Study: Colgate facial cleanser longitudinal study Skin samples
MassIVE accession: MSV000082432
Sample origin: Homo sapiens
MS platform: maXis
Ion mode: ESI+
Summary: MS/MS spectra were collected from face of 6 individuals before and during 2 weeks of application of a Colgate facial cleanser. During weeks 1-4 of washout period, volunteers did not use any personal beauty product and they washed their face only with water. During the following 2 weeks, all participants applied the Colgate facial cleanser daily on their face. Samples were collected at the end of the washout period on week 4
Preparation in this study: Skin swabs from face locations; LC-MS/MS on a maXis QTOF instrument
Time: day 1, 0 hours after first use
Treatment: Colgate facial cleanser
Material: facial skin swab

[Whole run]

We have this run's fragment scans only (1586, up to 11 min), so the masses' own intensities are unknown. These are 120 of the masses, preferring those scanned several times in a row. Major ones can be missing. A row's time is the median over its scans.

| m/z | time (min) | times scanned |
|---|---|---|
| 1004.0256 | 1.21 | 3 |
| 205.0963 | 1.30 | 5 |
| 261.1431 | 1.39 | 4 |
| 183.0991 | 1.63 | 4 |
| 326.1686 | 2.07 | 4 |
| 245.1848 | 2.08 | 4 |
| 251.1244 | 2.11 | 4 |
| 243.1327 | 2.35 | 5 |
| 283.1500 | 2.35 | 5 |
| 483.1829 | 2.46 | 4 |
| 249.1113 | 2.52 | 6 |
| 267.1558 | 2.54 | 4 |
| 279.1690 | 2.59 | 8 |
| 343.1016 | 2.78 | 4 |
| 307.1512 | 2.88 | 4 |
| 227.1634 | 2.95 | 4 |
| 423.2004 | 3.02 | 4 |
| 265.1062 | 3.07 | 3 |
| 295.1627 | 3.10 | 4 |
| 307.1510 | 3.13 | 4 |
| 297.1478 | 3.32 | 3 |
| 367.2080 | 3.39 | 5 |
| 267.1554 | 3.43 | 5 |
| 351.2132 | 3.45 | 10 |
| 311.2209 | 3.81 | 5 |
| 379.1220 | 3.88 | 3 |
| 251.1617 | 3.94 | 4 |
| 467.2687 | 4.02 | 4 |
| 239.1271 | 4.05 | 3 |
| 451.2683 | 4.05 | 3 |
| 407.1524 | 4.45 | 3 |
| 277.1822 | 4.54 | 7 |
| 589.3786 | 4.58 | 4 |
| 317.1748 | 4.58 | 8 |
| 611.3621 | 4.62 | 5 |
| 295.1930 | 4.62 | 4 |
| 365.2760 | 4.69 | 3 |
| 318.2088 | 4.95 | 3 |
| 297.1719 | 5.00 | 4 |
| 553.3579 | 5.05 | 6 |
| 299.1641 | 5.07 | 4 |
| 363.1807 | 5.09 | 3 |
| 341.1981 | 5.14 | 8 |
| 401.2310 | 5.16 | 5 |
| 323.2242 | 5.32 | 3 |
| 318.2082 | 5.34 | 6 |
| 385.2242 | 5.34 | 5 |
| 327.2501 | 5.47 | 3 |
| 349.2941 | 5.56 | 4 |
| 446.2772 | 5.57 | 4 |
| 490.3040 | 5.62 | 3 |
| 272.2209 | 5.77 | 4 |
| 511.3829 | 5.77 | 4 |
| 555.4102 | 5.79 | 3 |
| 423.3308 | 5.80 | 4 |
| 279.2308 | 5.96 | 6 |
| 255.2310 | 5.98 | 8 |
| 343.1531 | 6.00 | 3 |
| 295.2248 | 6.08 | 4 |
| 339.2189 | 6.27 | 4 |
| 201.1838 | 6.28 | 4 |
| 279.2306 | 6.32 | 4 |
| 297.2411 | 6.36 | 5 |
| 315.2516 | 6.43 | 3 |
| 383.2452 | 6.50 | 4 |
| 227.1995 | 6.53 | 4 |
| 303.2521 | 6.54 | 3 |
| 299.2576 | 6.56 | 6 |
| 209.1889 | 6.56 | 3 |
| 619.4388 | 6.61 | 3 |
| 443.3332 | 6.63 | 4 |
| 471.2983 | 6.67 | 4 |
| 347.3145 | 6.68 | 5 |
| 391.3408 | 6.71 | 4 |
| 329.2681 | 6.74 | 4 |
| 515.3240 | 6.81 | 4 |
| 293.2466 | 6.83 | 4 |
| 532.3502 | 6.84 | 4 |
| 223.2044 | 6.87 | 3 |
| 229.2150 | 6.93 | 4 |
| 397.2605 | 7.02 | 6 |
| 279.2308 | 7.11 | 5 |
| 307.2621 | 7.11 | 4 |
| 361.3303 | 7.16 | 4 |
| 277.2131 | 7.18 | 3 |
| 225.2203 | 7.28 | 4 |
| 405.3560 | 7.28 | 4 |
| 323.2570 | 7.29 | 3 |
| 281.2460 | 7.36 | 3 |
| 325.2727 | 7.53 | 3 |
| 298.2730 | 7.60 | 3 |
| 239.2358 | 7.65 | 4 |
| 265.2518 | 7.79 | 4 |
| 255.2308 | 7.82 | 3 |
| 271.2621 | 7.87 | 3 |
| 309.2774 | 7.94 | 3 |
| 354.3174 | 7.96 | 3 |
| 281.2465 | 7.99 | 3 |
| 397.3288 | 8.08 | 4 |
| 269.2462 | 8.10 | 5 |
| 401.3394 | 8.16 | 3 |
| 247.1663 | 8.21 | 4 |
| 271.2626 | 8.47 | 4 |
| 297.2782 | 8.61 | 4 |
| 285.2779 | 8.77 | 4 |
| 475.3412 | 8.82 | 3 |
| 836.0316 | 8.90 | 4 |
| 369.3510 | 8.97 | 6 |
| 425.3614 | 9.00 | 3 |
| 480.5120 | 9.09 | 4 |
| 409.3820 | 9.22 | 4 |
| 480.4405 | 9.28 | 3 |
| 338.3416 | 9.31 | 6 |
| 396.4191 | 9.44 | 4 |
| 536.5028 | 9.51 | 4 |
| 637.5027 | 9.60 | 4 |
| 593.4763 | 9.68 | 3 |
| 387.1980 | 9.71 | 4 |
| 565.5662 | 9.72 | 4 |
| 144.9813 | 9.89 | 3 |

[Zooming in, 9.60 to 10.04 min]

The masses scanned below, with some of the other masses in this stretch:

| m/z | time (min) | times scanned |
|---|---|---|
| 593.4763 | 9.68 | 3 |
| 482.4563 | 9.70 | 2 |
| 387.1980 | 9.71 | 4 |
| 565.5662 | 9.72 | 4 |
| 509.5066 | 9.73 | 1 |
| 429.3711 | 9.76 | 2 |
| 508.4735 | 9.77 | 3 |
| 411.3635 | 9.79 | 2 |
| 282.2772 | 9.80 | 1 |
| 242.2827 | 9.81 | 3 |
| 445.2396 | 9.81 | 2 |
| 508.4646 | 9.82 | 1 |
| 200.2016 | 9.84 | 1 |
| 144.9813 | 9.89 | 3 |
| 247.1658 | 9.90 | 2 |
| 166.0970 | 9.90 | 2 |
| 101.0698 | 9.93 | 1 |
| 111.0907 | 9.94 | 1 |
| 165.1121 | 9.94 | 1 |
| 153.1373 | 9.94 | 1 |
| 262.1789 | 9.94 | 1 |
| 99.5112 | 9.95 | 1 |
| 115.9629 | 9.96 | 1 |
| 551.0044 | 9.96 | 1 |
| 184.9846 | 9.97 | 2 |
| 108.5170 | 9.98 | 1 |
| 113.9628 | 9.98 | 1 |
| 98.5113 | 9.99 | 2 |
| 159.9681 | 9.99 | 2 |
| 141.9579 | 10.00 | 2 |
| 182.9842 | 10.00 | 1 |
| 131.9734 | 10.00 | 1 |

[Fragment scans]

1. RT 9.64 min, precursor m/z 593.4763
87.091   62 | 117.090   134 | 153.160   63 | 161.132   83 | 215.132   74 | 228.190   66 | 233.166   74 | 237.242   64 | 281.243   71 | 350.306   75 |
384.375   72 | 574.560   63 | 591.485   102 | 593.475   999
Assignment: By mass alone: 87.091 C4H11N2+.

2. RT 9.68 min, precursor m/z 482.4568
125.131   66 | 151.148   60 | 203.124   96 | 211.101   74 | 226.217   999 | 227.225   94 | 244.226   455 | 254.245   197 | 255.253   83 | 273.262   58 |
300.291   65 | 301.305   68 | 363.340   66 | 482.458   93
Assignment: C30H60NO3+; most likely C30H59NO3 as [M+H]+. No structure assigned.
Chance of each structure for C30H59NO3 [M+H]+: CCCCCCCCCCCCCCCC(=O)OCCNC(=O)CCCCCCCCCCC (in silico) 0.16; not listed 0.84
Peak formulas, by exact mass: m/z 482.458 precursor; m/z 300.291 C18H38NO2+; m/z 244.226 C14H30NO2+; m/z 226.217 C14H28NO+; m/z 151.148 C11H19+

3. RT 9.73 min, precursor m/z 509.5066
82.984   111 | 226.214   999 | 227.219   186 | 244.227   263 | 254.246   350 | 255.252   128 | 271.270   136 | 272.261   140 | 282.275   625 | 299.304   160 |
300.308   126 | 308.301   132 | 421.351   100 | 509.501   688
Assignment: Best ion formula, uncertain: C32H65N2O2+. This scan alone may not settle the call. Much of the strong signal is not assigned to this ion.

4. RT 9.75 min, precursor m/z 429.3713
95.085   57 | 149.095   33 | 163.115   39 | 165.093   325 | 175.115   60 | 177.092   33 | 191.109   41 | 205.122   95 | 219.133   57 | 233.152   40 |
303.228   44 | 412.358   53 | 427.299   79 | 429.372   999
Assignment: The ion is C29H49O2+.

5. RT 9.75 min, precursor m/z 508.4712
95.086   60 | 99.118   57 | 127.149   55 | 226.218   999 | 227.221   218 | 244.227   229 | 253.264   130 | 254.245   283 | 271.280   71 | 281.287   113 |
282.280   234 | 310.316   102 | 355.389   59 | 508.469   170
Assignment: Likely the lipid Cer 32:2;O2 (C32H61NO3, [M+H]+).
Peak formulas, by exact mass: m/z 508.469 precursor; m/z 282.280 C18H36NO+; m/z 244.227 C14H30NO2+; m/z 226.218 C14H28NO+; m/z 127.149 C9H19+; m/z 95.086 C7H11+

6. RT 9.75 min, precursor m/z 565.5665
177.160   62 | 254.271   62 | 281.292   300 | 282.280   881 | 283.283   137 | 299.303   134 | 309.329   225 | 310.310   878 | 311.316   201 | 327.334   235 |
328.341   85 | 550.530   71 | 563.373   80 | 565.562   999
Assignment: Likely N-[2-(hexadecanoylamino)ethyl]octadecanamide, CCCCCCCCCCCCCCCCCC(=O)NCCNC(=O)CCCCCCCCCCCCCCC or a close isomer (C36H72N2O2, [M+H]+).
Peak formulas, by exact mass: m/z 565.562 precursor; m/z 327.334 C20H43N2O+; m/z 310.310 C20H40NO+; m/z 299.303 C18H39N2O+; m/z 282.280 C18H36NO+; m/z 177.160 C8H21N2O2+

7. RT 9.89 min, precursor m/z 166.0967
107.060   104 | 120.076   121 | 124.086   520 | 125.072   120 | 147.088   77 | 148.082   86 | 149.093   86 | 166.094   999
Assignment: Formula candidates: C8H12N3O+ 0.18. Precursor loses C2H2O to 124.086.

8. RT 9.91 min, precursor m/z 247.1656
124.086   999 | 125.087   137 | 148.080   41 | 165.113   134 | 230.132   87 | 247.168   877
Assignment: The ion is C12H19N6+. This scan alone may not settle the call.
Peak formulas, by exact mass: m/z 247.168 precursor; m/z 165.113 C8H13N4+ loss of C4H6N2; m/z 124.086 C6H10N3+

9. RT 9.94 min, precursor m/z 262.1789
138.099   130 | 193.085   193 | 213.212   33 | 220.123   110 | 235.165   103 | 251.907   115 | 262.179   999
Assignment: Best ion formula, uncertain: C16H24NO2+. This scan alone may not settle the call.

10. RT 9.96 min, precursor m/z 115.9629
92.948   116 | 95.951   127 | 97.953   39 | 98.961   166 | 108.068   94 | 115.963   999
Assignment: Likely inorganic or metal-containing ion.

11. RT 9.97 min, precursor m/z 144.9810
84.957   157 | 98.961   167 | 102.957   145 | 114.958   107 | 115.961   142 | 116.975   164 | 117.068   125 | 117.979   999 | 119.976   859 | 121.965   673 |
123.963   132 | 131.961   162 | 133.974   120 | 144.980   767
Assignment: Likely inorganic or metal-containing ion.

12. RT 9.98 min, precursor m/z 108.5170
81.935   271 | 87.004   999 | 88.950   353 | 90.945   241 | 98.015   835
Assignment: Likely inorganic or metal-containing ion. This scan alone may not settle the call.

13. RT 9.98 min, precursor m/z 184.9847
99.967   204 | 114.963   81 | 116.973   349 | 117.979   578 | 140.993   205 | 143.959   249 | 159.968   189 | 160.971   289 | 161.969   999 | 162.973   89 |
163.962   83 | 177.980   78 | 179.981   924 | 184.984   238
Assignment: Likely inorganic or metal-containing ion.

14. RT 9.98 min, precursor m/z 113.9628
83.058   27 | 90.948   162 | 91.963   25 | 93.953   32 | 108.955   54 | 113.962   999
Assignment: Likely inorganic or metal-containing ion.

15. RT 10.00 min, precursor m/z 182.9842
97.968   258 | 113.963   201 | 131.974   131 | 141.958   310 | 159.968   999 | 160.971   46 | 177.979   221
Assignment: Likely inorganic or metal-containing ion.

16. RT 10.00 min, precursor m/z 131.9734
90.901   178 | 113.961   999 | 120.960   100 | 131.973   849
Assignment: Likely inorganic or metal-containing ion.

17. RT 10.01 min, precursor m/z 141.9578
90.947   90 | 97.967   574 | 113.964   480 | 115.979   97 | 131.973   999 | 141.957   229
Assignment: Likely inorganic or metal-containing ion.

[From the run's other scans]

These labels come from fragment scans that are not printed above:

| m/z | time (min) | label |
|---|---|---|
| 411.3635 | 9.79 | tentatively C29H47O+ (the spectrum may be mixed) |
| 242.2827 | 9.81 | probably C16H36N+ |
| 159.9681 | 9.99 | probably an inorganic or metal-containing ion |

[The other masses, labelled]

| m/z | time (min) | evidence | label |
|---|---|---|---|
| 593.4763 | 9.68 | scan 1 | unknown |
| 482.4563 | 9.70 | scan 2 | probably C30H59NO3 [M+H]+ |
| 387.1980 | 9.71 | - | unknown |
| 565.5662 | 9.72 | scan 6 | likely N-[2-(hexadecanoylamino)ethyl]octadecanamide or an isomer, C36H72N2O2 [M+H]+, usually a lab contaminant |
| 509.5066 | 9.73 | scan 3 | tentatively C32H65N2O2+ (the spectrum may be mixed) |
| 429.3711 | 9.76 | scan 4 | probably C29H49O2+ |
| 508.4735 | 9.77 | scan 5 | likely Cer 32:2;O2, C32H61NO3 [M+H]+ |
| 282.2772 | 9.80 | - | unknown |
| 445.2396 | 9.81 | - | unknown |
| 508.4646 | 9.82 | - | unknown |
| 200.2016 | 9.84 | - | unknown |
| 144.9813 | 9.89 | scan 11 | probably an inorganic or metal-containing ion |
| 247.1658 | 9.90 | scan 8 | probably C12H19N6+ |
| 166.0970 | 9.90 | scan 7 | unknown |
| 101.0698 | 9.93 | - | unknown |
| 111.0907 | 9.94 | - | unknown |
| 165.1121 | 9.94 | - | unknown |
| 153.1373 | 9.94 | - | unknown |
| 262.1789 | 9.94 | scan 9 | tentatively C16H24NO2+ |
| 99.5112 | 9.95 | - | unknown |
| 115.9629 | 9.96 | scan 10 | probably an inorganic or metal-containing ion |
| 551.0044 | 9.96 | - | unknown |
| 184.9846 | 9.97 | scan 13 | probably an inorganic or metal-containing ion |
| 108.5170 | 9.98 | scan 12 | probably an inorganic or metal-containing ion |
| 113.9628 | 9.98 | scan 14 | probably an inorganic or metal-containing ion |
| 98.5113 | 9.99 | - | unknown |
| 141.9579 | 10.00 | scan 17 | probably an inorganic or metal-containing ion |
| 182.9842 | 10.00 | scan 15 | probably an inorganic or metal-containing ion |
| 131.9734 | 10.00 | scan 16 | probably an inorganic or metal-containing ion |